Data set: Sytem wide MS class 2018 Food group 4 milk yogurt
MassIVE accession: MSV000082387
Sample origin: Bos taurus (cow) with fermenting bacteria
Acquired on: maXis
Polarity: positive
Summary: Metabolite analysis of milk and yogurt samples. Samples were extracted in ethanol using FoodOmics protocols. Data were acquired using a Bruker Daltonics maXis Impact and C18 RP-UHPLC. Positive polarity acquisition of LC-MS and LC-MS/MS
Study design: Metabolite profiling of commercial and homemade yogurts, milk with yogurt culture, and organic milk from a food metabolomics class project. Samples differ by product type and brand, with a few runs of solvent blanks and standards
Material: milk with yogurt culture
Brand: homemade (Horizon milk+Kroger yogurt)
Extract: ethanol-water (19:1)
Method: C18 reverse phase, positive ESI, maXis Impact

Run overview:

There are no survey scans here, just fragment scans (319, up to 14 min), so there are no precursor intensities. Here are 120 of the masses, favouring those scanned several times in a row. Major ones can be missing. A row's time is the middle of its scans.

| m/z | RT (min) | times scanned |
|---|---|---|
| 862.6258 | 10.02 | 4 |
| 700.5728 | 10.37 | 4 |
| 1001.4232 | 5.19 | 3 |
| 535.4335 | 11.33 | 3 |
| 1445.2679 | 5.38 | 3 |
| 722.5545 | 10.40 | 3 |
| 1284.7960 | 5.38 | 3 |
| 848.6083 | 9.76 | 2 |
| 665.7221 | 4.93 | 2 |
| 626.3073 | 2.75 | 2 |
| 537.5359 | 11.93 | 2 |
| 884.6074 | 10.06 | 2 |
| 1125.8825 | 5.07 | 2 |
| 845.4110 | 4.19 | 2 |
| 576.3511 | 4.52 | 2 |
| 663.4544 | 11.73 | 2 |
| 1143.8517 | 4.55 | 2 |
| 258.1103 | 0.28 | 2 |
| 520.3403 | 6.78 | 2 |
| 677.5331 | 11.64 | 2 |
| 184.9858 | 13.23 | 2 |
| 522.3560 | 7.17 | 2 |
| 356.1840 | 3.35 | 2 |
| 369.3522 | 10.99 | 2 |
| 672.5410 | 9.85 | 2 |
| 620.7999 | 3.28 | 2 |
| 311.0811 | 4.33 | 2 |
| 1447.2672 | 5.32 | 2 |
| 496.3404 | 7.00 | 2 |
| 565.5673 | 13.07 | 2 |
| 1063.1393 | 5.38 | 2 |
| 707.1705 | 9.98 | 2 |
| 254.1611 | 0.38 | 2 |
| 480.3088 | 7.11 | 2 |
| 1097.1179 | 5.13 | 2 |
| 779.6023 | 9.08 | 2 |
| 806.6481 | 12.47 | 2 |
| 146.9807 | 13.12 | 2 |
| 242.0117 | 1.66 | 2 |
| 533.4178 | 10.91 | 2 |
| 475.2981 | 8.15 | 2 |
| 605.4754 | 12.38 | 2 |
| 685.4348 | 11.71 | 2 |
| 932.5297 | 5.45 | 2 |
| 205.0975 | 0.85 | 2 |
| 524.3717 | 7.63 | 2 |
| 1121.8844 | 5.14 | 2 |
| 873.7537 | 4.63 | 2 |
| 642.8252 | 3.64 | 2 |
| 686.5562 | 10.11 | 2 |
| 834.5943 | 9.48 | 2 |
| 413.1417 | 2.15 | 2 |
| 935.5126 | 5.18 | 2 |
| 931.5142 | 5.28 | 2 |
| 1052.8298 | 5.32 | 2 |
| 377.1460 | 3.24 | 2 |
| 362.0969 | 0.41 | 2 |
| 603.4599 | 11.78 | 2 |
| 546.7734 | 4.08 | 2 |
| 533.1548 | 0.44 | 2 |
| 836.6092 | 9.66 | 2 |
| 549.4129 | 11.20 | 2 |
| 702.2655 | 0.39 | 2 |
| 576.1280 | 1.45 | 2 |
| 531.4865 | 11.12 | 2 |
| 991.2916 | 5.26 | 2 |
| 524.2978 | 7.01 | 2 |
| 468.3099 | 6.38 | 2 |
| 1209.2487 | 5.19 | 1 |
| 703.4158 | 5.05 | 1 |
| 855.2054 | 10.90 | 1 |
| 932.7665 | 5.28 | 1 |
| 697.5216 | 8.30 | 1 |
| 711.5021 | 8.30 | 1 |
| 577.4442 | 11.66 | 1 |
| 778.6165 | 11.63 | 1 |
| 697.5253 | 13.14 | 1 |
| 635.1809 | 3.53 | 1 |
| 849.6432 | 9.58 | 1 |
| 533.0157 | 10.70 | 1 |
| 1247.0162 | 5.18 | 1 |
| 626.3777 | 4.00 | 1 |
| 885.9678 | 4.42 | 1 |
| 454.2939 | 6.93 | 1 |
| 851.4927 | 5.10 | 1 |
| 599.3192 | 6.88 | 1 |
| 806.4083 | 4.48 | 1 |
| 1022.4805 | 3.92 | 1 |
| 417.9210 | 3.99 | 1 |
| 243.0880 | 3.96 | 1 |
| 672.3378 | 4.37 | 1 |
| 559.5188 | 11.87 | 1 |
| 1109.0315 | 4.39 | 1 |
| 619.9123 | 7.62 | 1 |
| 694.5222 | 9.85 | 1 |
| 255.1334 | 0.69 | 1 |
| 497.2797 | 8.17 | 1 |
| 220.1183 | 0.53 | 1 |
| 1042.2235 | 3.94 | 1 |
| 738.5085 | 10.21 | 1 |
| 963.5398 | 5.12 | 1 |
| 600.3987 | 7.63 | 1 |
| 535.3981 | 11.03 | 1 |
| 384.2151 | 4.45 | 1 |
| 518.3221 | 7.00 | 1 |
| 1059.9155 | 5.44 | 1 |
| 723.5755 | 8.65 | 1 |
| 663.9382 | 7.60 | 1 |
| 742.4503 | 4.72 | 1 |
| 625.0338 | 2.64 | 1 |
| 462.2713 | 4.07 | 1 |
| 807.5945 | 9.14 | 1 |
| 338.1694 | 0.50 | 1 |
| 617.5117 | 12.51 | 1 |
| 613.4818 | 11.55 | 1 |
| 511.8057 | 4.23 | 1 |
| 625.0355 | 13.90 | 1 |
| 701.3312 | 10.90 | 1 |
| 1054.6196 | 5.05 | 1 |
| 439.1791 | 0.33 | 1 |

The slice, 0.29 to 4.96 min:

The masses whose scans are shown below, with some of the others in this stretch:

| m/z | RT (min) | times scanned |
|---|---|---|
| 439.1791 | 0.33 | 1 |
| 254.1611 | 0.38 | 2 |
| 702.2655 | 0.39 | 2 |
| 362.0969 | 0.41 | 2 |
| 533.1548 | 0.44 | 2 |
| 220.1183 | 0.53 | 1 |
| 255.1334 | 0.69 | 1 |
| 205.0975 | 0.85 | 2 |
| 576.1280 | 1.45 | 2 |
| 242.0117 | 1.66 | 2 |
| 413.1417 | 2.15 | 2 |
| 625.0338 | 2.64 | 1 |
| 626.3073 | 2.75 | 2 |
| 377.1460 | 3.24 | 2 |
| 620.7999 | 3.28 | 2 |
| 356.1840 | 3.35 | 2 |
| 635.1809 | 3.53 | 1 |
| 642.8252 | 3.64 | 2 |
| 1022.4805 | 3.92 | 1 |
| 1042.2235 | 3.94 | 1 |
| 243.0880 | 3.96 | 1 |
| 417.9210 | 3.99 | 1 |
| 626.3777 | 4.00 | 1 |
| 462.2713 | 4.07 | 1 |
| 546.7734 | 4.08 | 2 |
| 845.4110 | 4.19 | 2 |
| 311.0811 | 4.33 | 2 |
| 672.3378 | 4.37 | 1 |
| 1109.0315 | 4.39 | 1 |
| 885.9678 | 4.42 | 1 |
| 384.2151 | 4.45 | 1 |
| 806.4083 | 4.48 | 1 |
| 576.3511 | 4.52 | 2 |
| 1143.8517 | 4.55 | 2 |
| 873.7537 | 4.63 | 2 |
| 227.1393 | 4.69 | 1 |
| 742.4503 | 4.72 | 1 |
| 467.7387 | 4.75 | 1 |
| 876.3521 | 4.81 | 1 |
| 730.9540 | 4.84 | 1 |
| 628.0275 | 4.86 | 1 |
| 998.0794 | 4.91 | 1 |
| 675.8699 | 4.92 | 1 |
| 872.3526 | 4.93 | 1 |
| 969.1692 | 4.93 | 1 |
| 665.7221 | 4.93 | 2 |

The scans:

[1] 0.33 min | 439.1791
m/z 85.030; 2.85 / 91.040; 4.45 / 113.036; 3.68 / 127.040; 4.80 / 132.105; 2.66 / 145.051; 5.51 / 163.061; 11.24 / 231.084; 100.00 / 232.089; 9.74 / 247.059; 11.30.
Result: Fragments with one fitting formula: 163.061 C6H11O5+, 145.051 C7H5N4+. No confident formula. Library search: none.

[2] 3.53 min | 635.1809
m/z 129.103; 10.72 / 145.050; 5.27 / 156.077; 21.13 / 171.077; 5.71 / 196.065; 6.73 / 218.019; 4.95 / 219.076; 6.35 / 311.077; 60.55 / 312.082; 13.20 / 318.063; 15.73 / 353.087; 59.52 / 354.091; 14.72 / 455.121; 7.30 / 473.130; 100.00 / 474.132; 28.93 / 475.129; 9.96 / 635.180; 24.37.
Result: Precursor loses C6H10O5 to 473.130, C12H20O10 to 311.077. Fragments with one fitting formula: 171.077 C7H11N2O3+, 129.103 C6H13N2O+. No confident formula. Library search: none.

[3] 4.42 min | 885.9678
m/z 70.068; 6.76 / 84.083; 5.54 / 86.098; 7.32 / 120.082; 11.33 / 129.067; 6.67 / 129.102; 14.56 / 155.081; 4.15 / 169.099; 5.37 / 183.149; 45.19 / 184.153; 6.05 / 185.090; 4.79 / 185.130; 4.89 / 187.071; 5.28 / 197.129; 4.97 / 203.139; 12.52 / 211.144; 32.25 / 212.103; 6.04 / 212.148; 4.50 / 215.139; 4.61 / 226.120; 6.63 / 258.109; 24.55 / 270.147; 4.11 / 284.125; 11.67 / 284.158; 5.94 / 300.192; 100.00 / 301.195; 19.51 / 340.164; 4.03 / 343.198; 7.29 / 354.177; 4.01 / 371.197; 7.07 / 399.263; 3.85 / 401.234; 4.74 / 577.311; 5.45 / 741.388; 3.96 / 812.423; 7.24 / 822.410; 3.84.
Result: Fragments with one fitting formula: 129.067 C5H9N2O2+, 120.082 C8H10N+. No confident formula. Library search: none.

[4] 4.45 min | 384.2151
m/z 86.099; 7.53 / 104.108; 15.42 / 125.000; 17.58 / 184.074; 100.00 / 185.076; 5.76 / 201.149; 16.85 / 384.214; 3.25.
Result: Tentatively the lipid LPC 8:0 (C16H34NO7P, [M+H]+). (p = 0.60).
Assigned peaks:
m/z 104.108 C5H14NO+
m/z 125.000 C2H6O4P+
m/z 184.074 C5H15NO4P+
m/z 201.149 C11H21O3+
m/z 384.214 C16H35NO7P+ precursor

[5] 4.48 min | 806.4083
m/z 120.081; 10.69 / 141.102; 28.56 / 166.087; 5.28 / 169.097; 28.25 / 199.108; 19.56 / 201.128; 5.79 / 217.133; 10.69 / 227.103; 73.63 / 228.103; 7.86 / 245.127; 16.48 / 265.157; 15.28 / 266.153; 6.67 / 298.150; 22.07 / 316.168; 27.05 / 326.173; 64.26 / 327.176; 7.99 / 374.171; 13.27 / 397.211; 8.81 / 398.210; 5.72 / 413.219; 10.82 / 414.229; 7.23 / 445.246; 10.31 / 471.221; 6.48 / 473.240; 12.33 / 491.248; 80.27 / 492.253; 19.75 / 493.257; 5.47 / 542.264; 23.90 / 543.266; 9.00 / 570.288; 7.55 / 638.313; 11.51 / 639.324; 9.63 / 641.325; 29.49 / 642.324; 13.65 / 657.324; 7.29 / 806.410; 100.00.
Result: Likely CC(N)C(=O)N1CCCC1C(=O)NC(Cc1ccccc1)C(=O)N1CCCC1C(=O)NC(CCC(=O)O)C(=O)NC(C(=O)NC(Cc1ccccc1)C(=O)O)C(C)C or a close isomer (C41H55N7O10, [M+H]+). (p = 0.73).
Assigned peaks:
m/z 120.081 C8H10N+
m/z 166.087 C9H12NO2+
m/z 169.097 C8H13N2O2+
m/z 199.108 C7H13N5O2+•
m/z 201.128 C14H17O+
m/z 227.103 C8H13N5O3+•
m/z 298.150 C11H24NO8+
m/z 316.168 C19H24O4+•
m/z 397.211 C18H29N4O6+
m/z 413.219 C21H33O8+
m/z 471.221 C19H31N6O8+
m/z 491.248 C19H35N6O9+
m/z 542.264 C27H36N5O7+
m/z 570.288 C35H40NO6+
m/z 642.324 C40H42N4O4+•
m/z 806.410 C41H56N7O10+ precursor

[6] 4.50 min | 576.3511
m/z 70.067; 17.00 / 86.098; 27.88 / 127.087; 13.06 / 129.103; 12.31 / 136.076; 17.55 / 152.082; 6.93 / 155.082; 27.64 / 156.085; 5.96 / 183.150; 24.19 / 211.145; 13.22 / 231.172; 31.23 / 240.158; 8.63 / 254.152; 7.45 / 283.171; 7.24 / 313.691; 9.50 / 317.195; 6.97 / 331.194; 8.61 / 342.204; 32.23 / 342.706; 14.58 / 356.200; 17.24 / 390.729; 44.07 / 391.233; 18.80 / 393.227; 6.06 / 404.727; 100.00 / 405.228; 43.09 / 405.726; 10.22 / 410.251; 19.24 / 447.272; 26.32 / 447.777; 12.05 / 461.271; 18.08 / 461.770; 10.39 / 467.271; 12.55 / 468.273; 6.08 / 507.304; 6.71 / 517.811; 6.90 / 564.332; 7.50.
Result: Best ion formula, uncertain: C28H46N7O6+. This spectrum alone may not be enough to confirm it.

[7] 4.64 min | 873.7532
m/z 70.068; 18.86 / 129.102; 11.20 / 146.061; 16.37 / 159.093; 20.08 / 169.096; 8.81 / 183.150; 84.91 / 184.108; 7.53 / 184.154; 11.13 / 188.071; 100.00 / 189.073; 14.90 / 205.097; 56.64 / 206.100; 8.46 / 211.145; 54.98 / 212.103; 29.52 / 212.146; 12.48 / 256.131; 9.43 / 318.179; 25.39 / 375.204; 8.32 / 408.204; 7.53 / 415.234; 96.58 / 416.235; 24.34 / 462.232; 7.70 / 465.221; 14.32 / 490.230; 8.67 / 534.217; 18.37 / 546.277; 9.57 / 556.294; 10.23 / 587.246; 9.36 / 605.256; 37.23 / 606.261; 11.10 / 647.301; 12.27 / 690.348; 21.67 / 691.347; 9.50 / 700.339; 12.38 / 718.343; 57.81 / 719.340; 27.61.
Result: Fragments with one fitting formula: 159.093 C10H11N2+, 129.102 C6H13N2O+. No confident formula. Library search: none.

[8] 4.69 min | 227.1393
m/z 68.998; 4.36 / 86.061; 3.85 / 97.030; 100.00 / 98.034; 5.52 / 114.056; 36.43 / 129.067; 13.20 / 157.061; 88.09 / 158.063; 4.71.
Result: Ion C11H19N2O3+, likely [M+H]+ of C11H18N2O3; structure open. This spectrum alone may not be enough to confirm it. (p = 0.70).
Assigned peaks:
m/z 97.030 C5H5O2+
m/z 114.056 C5H8NO2+
m/z 157.061 C6H9N2O3+ loss of C5H10

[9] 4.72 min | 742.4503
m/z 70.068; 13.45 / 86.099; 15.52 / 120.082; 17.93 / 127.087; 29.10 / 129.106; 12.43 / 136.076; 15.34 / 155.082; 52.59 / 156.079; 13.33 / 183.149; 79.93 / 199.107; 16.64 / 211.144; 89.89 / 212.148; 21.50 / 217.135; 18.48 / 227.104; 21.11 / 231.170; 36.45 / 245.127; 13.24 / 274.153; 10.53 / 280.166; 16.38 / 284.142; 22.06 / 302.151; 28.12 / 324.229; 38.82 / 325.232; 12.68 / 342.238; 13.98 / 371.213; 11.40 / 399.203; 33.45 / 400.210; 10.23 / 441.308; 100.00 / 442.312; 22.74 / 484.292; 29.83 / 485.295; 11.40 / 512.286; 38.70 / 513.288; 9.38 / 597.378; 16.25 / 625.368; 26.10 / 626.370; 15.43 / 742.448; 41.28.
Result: [M+H]+ of C38H59N7O8; a weak lead is CCC(C)C(NC(=O)C(NC(=O)C1CCCN1C(=O)C(Cc1ccccc1)NC(=O)C1CCCN1C(=O)CN)C(C)CC)C(=O)NC(C(=O)O)C(C)C or something close to it. (p = 0.52).
Assigned peaks:
m/z 120.082 C8H10N+
m/z 127.087 C6H11N2O+
m/z 136.076 C8H10NO+
m/z 155.082 C7H11N2O2+
m/z 199.107 C7H13N5O2+•
m/z 211.144 C11H19N2O2+
m/z 217.135 C13H17N2O+
m/z 227.104 C10H15N2O4+
m/z 274.153 C10H20N5O4+
m/z 284.142 C18H20O3+•
m/z 302.151 C16H20N3O3+
m/z 324.229 C17H30N3O3+
m/z 342.238 C15H30N6O3+•
m/z 371.213 C25H27N2O+
m/z 441.308 C22H41N4O5+
m/z 484.292 C25H42NO8+
m/z 512.286 C22H38N7O7+
m/z 597.378 C32H49N6O5+
m/z 742.448 C38H60N7O8+ precursor
Structure candidates for C38H59N7O8 [M+H]+, most likely first:
CCC(C)C(NC(=O)C(NC(=O)C1CCCN1C(=O)C(Cc1ccccc1)NC(=O)C1CCCN1C(=O)CN)C(C)CC)C(=O)NC(C(=O)O)C(C)C 42%
CCC(C)C(NC(=O)C1CCCN1C(=O)C(Cc1ccccc1)NC(=O)C1CCCN1C(=O)CN)C(=O)NC(CC(C)C)C(=O)NC(C(=O)O)C(C)C 12%
not listed 46%

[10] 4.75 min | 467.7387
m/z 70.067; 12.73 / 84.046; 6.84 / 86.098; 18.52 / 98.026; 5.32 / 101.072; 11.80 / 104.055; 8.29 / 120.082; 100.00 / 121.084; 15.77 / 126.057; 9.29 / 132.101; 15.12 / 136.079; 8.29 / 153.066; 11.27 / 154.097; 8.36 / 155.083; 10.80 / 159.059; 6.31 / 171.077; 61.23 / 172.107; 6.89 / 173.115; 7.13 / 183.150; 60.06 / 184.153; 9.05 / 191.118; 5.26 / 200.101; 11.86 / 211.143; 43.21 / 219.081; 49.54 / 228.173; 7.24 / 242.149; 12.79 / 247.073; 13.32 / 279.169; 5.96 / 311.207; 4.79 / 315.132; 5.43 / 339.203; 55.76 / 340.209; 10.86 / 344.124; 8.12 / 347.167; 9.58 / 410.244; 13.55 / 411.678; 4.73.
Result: Fragments with one fitting formula: 171.077 C7H11N2O3+, 155.083 C7H11N2O2+, 120.082 C8H10N+. No confident formula. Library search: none.

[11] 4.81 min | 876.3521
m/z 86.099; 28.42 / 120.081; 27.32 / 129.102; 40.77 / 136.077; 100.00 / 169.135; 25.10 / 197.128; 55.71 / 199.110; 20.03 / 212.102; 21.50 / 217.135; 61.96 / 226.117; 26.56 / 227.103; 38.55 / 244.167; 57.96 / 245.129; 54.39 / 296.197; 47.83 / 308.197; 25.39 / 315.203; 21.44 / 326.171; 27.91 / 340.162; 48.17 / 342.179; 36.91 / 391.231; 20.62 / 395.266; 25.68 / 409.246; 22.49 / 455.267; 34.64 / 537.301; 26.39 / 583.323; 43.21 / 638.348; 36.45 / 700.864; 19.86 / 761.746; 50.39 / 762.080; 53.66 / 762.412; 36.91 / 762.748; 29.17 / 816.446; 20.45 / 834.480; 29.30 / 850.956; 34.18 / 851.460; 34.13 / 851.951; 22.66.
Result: Fragments with one fitting formula: 129.102 C6H13N2O+, 120.081 C8H10N+. No confident formula. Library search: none.

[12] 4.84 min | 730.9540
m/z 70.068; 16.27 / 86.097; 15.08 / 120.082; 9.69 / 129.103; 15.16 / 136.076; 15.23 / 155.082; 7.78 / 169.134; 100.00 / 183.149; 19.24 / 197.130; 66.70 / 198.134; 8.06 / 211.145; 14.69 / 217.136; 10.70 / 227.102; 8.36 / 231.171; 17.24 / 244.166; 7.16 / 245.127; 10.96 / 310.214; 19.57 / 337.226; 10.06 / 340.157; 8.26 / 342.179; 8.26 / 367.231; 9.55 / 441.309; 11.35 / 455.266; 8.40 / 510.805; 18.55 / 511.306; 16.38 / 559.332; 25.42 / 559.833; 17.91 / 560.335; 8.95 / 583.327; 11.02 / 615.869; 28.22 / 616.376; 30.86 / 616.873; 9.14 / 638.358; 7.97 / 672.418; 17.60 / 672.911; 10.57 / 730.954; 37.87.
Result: Fragments with one fitting formula: 169.134 C9H17N2O+, 155.082 C7H11N2O2+, 136.076 C8H10NO+, 129.103 C6H13N2O+, 86.097 C5H12N+. No confident formula. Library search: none.

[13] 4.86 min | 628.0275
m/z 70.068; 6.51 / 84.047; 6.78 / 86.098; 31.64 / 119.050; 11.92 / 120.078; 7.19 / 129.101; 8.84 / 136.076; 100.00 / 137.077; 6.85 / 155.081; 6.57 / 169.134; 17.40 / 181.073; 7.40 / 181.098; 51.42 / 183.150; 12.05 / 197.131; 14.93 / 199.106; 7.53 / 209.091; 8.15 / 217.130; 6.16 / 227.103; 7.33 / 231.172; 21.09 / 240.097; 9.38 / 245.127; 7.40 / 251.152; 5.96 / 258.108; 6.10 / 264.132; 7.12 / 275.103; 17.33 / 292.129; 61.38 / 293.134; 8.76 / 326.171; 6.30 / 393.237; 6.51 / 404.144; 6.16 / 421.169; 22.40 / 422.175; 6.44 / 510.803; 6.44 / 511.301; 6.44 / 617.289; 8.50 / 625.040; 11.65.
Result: Fragments with one fitting formula: 169.134 C9H17N2O+, 136.076 C8H10NO+. No confident formula. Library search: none.

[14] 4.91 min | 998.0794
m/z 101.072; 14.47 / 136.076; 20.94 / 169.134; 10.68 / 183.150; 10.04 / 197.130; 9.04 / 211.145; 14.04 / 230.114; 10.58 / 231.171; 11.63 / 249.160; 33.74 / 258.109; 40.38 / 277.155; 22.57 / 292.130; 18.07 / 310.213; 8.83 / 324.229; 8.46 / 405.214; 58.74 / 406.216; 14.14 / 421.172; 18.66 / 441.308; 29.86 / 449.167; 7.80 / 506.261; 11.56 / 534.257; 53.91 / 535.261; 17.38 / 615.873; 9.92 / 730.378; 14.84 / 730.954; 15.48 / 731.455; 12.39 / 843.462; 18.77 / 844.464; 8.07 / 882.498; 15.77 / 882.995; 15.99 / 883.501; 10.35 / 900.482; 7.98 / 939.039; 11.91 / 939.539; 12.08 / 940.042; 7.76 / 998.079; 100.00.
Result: Fragments with one fitting formula: 169.134 C9H17N2O+, 136.076 C8H10NO+. No confident formula. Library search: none.

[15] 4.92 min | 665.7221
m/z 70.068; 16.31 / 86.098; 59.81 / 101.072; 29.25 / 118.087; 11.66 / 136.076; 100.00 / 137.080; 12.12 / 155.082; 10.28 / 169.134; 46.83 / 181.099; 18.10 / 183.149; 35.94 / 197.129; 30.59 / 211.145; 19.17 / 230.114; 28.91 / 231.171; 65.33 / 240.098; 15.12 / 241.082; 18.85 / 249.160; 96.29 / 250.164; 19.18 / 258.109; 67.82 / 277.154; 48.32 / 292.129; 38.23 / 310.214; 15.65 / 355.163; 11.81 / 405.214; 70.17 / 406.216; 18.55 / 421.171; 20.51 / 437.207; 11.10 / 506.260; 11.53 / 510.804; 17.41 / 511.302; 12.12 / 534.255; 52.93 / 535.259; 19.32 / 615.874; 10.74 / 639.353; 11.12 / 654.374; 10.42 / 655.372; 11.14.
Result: Fragments with one fitting formula: 169.134 C9H17N2O+, 155.082 C7H11N2O2+, 136.076 C8H10NO+, 118.087 C5H12NO2+. No confident formula. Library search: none.

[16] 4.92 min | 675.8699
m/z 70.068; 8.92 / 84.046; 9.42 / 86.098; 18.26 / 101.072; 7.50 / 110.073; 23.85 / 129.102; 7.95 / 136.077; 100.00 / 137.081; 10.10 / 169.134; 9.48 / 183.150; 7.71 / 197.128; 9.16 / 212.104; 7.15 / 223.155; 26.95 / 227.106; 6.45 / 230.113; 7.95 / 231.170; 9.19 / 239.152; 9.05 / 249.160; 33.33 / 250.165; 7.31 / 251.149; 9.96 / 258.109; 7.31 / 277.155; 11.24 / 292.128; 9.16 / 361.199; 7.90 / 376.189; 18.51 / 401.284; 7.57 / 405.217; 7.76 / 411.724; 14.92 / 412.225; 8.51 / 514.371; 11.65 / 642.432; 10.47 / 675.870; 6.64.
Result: Fragments with one fitting formula: 169.134 C9H17N2O+, 136.077 C8H10NO+. No confident formula. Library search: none.

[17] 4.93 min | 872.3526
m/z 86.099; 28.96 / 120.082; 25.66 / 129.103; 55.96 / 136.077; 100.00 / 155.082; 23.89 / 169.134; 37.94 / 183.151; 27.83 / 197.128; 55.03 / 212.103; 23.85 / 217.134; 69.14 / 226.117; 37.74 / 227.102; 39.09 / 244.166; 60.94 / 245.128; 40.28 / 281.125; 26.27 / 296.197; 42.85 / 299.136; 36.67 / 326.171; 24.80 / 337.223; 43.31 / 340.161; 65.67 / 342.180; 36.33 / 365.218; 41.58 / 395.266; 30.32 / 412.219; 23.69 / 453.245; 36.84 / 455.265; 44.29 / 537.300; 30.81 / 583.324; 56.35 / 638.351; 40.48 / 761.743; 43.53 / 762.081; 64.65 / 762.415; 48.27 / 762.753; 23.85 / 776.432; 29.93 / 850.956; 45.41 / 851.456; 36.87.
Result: Fragments with one fitting formula: 169.134 C9H17N2O+, 155.082 C7H11N2O2+. No confident formula. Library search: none.

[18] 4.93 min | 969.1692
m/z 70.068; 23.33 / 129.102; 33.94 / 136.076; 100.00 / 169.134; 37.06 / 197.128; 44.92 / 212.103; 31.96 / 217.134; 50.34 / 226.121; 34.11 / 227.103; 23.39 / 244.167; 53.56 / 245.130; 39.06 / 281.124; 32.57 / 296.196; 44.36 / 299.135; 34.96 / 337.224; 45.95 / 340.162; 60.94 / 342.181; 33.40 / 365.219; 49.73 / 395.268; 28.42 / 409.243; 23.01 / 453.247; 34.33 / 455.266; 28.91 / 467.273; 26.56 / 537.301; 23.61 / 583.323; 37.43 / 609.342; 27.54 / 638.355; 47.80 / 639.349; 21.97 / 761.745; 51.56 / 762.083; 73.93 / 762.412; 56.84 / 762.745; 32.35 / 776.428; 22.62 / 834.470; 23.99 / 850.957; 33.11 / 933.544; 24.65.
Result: Fragments with one fitting formula: 169.134 C9H17N2O+, 136.076 C8H10NO+, 129.102 C6H13N2O+. No confident formula. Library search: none.

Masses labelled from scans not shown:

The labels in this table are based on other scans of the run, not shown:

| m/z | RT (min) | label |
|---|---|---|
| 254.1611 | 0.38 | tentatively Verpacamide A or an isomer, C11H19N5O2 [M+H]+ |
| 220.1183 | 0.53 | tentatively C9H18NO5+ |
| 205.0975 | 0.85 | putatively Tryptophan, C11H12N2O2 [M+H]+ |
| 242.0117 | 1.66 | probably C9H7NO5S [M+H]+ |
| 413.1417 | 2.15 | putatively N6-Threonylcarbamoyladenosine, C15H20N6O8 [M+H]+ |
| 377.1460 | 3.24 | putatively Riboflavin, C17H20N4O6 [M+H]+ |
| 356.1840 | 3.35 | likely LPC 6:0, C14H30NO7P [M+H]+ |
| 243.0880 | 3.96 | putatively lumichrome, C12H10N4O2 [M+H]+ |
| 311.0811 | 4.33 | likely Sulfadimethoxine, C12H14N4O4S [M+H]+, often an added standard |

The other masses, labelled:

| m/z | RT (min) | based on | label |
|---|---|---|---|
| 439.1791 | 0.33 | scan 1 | unknown |
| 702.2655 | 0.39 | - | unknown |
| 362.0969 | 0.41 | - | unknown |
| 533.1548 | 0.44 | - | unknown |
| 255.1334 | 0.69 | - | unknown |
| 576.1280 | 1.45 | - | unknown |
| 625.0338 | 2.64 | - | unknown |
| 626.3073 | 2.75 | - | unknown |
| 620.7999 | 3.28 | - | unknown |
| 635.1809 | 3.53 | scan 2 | unknown |
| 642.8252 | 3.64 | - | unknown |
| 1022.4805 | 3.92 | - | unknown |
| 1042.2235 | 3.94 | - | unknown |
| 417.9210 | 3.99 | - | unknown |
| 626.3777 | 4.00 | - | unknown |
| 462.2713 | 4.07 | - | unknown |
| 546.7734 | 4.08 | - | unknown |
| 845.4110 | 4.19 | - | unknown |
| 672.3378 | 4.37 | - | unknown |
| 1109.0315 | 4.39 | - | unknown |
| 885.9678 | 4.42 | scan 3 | unknown |
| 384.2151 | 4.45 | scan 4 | tentatively LPC 8:0, C16H34NO7P [M+H]+ |
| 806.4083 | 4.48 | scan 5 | likely CC(N)C(=O)N1CCCC1C(=O)NC(Cc1ccccc1)C(=O)N1CCCC1C(=O)NC(CCC(=O)O)C(=O)NC(C(=O)NC(Cc1ccccc1)C(=O)O)C(C)C or an isomer, C41H55N7O10 [M+H]+ |
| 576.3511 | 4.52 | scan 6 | tentatively C28H46N7O6+ |
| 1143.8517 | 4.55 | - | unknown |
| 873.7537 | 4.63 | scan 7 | unknown |
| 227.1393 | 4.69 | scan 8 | probably C11H18N2O3 [M+H]+ |
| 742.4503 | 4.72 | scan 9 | tentatively CCC(C)C(NC(=O)C(NC(=O)C1CCCN1C(=O)C(Cc1ccccc1)NC(=O)C1CCCN1C(=O)CN)C(C)CC)C(=O)NC(C(=O)O)C(C)C or an isomer, C38H59N7O8 [M+H]+ |
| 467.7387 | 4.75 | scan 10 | unknown |
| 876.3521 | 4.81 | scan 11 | unknown |
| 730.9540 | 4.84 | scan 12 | unknown |
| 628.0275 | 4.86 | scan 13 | unknown |
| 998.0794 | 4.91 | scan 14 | unknown |
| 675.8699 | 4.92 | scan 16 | unknown |
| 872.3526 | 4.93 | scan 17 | unknown |
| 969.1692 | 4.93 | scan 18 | unknown |
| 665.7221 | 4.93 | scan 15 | unknown |